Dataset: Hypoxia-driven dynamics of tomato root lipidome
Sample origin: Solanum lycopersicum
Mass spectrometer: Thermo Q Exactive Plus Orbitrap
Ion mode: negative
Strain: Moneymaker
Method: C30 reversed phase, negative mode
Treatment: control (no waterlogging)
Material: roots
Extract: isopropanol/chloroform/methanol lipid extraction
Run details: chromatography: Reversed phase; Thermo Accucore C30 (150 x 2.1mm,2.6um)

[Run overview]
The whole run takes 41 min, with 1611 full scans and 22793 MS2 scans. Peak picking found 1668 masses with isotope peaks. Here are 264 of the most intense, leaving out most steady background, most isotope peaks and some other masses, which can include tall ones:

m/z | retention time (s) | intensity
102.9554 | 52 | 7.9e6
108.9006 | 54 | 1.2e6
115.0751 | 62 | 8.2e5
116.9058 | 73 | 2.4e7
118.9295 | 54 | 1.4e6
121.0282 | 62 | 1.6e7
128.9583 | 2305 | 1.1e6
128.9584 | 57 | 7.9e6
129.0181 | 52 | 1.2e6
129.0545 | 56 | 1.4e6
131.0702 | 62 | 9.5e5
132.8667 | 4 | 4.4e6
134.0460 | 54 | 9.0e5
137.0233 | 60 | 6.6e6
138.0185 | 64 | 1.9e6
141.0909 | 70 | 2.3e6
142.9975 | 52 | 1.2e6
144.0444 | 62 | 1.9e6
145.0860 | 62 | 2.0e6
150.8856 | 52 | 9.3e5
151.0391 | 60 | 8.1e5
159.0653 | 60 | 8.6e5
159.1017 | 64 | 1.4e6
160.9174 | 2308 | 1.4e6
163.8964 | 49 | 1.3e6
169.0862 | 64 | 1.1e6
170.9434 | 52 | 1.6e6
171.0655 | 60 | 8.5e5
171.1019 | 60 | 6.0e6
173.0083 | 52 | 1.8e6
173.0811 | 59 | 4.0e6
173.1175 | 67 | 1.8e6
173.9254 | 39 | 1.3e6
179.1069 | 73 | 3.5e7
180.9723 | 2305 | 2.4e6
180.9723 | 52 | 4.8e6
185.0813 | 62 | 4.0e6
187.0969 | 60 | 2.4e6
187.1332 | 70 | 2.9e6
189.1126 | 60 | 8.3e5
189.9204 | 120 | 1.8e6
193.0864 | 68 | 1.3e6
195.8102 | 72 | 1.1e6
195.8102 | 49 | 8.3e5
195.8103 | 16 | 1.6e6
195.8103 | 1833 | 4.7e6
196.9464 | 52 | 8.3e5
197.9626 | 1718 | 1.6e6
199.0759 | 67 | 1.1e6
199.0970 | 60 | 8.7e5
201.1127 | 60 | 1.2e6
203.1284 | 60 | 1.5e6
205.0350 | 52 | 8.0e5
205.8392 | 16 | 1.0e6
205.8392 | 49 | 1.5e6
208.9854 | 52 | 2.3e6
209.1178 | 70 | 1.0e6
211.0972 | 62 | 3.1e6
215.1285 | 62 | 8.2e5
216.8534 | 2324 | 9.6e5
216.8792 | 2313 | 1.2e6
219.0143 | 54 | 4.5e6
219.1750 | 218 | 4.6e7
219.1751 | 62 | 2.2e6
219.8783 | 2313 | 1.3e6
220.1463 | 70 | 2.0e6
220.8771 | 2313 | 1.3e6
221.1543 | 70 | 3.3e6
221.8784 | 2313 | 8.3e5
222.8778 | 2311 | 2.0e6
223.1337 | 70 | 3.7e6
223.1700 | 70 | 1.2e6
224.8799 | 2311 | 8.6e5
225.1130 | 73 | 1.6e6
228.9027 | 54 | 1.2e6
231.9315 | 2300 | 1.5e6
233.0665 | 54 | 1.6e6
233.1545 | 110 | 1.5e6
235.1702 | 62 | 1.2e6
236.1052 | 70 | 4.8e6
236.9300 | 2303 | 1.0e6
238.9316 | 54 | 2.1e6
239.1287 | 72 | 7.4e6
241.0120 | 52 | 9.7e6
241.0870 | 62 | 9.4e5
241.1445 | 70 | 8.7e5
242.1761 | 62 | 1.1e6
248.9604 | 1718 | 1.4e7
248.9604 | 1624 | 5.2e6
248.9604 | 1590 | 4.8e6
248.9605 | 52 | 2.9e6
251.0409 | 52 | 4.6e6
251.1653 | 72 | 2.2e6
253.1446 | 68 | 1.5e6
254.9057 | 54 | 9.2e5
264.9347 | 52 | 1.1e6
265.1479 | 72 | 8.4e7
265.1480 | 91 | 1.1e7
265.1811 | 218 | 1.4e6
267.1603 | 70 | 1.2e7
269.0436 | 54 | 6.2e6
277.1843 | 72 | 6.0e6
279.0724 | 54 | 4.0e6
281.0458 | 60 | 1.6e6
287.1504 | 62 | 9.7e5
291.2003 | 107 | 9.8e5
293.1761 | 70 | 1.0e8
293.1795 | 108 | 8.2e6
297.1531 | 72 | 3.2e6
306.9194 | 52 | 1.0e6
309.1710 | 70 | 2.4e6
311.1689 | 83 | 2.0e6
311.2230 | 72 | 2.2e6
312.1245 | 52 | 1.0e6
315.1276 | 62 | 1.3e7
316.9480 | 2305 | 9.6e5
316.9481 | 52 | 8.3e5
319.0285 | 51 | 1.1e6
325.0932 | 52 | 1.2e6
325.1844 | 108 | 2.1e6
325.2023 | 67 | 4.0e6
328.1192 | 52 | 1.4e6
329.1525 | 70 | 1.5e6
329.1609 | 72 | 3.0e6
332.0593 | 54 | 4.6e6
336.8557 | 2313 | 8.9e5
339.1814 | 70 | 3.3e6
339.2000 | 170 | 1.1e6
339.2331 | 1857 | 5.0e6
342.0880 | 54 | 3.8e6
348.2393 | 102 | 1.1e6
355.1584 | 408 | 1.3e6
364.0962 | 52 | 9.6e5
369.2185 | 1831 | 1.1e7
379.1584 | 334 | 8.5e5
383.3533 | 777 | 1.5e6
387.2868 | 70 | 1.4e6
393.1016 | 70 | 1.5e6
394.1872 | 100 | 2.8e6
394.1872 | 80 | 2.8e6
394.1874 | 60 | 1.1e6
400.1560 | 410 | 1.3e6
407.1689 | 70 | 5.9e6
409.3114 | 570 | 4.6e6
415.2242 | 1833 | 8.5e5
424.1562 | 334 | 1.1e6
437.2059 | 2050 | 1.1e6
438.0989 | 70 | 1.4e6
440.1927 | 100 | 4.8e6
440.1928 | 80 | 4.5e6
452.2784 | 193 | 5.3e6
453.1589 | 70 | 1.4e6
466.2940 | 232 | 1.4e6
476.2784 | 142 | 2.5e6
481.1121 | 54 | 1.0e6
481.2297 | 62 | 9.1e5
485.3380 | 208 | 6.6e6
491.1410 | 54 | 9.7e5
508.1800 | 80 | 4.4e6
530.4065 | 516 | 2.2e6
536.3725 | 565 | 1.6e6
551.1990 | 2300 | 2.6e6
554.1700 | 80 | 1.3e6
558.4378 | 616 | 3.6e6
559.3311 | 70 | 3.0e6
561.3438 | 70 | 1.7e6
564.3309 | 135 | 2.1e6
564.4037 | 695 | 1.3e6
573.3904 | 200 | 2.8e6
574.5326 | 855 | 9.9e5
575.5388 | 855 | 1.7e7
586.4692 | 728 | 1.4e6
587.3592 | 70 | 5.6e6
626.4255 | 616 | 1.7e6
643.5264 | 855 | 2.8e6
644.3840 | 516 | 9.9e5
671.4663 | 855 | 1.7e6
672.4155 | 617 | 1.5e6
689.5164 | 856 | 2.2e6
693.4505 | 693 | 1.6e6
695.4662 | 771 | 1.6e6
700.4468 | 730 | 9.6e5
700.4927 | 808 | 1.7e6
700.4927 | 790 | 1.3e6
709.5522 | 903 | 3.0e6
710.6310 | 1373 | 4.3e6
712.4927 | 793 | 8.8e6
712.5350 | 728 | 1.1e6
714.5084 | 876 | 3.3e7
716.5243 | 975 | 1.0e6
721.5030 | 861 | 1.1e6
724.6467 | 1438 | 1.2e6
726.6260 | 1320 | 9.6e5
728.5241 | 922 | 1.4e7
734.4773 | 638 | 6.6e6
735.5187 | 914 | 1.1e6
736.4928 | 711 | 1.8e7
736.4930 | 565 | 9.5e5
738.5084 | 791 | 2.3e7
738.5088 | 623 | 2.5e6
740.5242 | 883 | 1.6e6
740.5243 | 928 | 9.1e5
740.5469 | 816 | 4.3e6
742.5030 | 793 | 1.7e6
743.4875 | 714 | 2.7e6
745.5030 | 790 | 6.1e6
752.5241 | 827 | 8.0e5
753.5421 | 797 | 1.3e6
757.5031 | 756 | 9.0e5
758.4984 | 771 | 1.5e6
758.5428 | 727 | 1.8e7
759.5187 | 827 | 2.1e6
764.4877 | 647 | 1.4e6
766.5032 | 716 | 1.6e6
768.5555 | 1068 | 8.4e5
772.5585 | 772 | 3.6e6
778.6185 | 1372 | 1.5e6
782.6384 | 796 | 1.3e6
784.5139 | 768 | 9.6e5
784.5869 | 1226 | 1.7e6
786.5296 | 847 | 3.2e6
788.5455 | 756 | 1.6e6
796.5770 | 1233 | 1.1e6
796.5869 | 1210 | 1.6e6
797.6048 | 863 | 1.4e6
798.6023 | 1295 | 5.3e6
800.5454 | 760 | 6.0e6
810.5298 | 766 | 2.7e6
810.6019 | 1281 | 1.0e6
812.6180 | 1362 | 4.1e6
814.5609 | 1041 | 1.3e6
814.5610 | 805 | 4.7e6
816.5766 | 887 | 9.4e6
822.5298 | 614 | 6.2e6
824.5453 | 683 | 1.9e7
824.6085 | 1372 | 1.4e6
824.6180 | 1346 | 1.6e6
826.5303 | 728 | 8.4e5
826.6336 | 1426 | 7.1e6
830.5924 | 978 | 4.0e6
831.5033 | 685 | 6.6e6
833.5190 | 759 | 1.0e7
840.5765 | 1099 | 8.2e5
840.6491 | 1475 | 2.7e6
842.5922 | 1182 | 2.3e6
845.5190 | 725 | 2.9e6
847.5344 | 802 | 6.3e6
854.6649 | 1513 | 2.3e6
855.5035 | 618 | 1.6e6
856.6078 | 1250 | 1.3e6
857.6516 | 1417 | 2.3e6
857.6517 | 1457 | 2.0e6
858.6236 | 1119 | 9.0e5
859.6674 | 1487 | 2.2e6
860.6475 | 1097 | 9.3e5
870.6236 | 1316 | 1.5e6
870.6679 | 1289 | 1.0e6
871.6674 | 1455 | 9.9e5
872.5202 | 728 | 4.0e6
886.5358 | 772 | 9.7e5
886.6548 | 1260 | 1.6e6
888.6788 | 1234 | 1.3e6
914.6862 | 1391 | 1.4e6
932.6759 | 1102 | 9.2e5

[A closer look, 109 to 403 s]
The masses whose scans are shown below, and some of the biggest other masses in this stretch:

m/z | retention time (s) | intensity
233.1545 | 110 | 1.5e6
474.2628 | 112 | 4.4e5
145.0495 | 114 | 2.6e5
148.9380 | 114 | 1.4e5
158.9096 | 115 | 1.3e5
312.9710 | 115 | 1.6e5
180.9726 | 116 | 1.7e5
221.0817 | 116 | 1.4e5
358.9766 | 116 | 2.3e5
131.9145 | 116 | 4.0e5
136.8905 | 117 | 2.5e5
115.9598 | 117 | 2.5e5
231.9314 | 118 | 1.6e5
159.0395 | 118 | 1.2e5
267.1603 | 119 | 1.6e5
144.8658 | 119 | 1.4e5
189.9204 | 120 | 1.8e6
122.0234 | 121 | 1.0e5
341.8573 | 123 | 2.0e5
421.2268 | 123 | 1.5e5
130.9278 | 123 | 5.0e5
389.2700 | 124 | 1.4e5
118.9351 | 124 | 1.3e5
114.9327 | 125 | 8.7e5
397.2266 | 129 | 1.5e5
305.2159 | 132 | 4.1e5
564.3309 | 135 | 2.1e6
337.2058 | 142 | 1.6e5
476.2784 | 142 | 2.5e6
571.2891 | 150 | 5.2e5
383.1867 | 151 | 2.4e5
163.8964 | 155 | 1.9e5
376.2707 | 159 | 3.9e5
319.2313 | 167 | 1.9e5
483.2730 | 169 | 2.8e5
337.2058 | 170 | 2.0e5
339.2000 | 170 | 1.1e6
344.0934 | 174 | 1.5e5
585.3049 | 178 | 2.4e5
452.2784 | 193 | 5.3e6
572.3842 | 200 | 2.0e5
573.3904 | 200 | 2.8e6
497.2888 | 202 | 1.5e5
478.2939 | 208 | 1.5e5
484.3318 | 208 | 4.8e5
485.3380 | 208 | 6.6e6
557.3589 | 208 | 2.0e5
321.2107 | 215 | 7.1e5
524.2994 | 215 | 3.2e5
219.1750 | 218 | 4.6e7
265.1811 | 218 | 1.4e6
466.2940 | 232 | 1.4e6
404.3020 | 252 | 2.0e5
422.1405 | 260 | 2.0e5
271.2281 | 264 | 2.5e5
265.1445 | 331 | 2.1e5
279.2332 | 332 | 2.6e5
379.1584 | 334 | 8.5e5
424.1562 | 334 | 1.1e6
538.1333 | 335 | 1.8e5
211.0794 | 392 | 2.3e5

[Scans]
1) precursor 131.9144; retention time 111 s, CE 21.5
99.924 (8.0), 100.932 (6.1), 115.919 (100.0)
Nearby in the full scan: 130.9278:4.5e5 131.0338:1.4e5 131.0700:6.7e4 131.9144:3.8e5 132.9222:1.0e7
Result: Reads as inorganic or metal-containing ion. A better scan would help confirm this.

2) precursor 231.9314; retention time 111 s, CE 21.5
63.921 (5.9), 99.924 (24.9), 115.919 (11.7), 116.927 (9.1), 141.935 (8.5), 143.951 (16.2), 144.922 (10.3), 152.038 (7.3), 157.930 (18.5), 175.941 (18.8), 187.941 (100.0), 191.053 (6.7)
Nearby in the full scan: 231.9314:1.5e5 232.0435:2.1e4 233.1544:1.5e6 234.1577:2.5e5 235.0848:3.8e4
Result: Reads as inorganic or metal-containing ion.

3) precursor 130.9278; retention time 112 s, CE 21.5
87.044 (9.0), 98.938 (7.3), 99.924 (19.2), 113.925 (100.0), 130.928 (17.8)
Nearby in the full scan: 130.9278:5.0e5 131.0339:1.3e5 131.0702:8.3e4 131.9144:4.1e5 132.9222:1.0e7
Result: Reads as inorganic or metal-containing ion.

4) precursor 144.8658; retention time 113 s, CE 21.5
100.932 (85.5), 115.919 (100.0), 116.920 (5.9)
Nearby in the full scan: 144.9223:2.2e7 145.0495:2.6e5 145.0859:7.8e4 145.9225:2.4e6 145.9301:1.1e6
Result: Reads as inorganic or metal-containing ion. The spectrum may be mixed.

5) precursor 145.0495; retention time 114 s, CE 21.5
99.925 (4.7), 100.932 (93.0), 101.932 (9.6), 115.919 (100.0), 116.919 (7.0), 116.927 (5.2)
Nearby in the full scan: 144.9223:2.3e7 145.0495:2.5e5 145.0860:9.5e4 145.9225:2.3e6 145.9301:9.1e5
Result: Reads as inorganic or metal-containing ion. The spectrum may be mixed.

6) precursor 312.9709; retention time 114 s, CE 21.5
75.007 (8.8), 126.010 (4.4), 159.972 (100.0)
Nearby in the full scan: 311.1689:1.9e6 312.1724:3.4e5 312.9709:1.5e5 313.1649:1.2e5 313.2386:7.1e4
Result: [M-H]- of C13H9Cl3N2O; best candidate, uncertain: Triclocarban, O=C(Nc1ccc(Cl)cc1)Nc1ccc(Cl)c(Cl)c1. Class: Benzene and substituted derivatives. This ion alone may not settle the call. The spectrum may be mixed.

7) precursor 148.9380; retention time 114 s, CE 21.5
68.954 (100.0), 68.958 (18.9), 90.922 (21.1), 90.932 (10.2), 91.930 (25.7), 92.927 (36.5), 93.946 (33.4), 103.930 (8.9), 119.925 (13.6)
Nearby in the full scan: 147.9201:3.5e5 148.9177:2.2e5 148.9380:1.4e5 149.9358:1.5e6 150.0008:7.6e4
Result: Reads as inorganic or metal-containing ion. A better scan would help confirm this. The spectrum may be mixed.

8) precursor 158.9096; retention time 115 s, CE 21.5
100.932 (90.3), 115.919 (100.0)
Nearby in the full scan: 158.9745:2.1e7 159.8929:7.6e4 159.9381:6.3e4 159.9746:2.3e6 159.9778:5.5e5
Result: Reads as inorganic or metal-containing ion. The spectrum may be mixed.

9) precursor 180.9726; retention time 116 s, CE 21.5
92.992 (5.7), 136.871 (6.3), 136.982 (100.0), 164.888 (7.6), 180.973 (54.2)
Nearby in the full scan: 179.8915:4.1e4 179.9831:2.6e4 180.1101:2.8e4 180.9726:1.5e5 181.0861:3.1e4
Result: Reads as inorganic or metal-containing ion.

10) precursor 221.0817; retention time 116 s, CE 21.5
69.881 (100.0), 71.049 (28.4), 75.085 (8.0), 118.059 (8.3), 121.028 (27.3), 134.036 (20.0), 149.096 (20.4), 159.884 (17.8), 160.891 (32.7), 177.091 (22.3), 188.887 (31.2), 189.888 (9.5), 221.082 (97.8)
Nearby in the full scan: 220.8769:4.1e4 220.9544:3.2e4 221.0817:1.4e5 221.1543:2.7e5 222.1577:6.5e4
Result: Likely formula C12H14O4 ([M-H]-, ion C12H13O4-). The spectrum may be mixed.

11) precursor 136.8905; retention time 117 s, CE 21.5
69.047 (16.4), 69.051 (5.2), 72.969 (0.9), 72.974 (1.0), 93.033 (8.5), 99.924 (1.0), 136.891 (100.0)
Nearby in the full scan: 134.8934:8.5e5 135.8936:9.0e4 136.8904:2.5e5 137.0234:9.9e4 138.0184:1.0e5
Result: Reads as inorganic or metal-containing ion. A better scan would help confirm this.

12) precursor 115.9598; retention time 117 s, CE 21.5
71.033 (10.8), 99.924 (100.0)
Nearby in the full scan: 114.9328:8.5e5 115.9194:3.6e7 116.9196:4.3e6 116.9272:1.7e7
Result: Reads as inorganic or metal-containing ion. A better scan would help confirm this. The spectrum may be mixed.

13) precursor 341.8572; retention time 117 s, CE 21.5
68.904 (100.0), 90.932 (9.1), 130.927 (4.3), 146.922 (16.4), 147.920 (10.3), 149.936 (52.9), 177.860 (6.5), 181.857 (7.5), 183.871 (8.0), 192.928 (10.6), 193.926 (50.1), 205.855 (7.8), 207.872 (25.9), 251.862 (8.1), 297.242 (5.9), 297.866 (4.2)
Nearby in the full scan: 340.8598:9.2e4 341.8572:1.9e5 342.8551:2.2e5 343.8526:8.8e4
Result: Reads as inorganic or metal-containing ion.

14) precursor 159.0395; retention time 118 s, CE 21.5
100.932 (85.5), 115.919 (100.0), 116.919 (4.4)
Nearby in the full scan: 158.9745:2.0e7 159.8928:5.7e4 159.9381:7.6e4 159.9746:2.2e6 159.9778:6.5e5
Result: Reads as inorganic or metal-containing ion. The spectrum may be mixed.

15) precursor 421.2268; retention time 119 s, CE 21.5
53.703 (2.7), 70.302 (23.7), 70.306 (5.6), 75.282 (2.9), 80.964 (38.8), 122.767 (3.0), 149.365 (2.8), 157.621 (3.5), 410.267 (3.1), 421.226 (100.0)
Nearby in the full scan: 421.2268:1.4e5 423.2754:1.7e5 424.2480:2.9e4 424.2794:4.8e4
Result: Ion formula C20H37O7S-; adduct and structure open. A better scan would help confirm this.

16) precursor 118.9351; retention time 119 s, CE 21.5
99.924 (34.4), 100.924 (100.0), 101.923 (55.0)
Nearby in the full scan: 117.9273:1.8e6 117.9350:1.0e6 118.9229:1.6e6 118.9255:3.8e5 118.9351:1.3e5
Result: Reads as inorganic or metal-containing ion. A better scan would help confirm this. The spectrum may be mixed.

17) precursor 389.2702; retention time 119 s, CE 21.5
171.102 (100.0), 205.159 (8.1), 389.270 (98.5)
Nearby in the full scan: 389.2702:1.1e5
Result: Ion formula C24H37O4-; adduct and structure open.

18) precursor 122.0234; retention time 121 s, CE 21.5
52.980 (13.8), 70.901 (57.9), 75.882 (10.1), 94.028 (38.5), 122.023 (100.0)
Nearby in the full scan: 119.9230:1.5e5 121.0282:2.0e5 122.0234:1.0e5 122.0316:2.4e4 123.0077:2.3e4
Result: Reads as inorganic or metal-containing ion.

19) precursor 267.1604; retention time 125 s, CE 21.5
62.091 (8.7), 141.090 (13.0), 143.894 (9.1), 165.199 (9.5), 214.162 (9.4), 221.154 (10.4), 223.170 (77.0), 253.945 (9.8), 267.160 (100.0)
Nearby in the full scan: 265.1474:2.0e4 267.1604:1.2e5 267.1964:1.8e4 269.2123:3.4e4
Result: Ion formula C15H23O4-; adduct and structure open.

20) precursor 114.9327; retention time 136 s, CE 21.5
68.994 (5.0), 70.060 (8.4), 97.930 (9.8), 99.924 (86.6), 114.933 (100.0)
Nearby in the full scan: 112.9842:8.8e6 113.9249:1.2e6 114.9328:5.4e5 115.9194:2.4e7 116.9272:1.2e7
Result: Reads as inorganic or metal-containing ion. A better scan would help confirm this.

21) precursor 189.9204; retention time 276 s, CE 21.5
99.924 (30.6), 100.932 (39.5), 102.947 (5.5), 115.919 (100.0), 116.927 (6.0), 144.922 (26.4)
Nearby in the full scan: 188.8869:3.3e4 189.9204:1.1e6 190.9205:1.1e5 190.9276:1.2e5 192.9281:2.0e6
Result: Reads as inorganic or metal-containing ion.

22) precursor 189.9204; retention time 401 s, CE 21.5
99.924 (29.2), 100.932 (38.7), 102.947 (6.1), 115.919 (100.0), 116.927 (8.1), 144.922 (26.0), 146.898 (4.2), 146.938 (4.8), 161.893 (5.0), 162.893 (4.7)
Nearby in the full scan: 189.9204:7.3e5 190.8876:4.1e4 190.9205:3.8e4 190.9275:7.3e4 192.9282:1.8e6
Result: Reads as inorganic or metal-containing ion.

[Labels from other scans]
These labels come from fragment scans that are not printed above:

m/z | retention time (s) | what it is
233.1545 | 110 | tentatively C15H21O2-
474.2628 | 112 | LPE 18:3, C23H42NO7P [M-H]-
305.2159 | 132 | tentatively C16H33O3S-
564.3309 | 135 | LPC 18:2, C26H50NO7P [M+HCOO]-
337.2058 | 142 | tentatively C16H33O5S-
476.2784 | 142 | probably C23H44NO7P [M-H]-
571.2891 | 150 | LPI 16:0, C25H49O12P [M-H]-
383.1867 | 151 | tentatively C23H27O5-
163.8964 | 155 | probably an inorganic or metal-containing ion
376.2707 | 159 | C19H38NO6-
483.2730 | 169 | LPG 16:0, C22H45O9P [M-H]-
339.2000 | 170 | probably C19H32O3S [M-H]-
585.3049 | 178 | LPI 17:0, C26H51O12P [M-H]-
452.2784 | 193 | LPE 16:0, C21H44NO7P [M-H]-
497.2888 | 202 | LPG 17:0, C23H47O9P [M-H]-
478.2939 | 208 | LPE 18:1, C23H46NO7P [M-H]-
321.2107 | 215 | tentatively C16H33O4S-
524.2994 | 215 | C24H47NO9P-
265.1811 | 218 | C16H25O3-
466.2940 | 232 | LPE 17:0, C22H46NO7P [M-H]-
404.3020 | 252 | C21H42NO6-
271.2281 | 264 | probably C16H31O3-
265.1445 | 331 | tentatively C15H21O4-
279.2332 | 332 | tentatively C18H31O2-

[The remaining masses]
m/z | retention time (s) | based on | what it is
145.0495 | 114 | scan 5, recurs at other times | probably an inorganic or metal-containing ion (perhaps background, or a peak's tail)
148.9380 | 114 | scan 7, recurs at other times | probably an inorganic or metal-containing ion (perhaps background, or a peak's tail)
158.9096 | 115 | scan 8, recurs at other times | probably an inorganic or metal-containing ion (perhaps background, or a peak's tail)
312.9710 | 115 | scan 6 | tentatively Triclocarban, C13H9Cl3N2O [M-H]- (the spectrum may be mixed), usually a lab contaminant
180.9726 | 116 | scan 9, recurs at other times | probably an inorganic or metal-containing ion (perhaps background, or a peak's tail)
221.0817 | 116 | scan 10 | probably C12H14O4 [M-H]- (the spectrum may be mixed)
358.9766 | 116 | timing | probably [M+HCOO]- of the molecule that gives 312.9710 (tentatively Triclocarban), usually a lab contaminant
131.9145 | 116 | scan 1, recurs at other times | probably an inorganic or metal-containing ion (perhaps background, or a peak's tail)
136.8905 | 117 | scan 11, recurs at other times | probably an inorganic or metal-containing ion (perhaps background, or a peak's tail)
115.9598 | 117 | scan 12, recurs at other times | probably an inorganic or metal-containing ion (perhaps background, or a peak's tail)
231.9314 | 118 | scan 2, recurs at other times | probably an inorganic or metal-containing ion (perhaps background, or a peak's tail)
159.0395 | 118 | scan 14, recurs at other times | probably an inorganic or metal-containing ion (perhaps background, or a peak's tail)
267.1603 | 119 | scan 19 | C15H23O4-
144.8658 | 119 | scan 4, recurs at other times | probably an inorganic or metal-containing ion (perhaps background, or a peak's tail)
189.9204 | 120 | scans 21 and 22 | probably an inorganic or metal-containing ion
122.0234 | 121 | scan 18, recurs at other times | probably an inorganic or metal-containing ion (perhaps background, or a peak's tail)
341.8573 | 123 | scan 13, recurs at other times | probably an inorganic or metal-containing ion (perhaps background, or a peak's tail)
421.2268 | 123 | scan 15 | probably C20H37O7S-
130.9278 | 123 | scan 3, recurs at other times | probably an inorganic or metal-containing ion (perhaps background, or a peak's tail)
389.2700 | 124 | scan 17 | C24H37O4-
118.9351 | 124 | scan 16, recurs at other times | probably an inorganic or metal-containing ion (perhaps background, or a peak's tail)
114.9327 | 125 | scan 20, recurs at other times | probably an inorganic or metal-containing ion (perhaps background, or a peak's tail)
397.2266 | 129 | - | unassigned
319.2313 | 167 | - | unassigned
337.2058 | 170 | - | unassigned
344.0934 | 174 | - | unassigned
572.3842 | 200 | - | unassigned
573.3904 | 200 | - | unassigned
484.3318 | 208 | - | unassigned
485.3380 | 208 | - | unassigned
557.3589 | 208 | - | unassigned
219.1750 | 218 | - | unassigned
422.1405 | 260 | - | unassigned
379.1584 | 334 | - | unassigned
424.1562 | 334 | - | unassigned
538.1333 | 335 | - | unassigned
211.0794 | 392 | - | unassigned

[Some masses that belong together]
- At 115 s, 2 masses probably come from one molecule, tentatively Triclocarban (C13H9Cl3N2O), usually a lab contaminant: 312.9710 [M-H]- and 358.9766 [M+HCOO]-.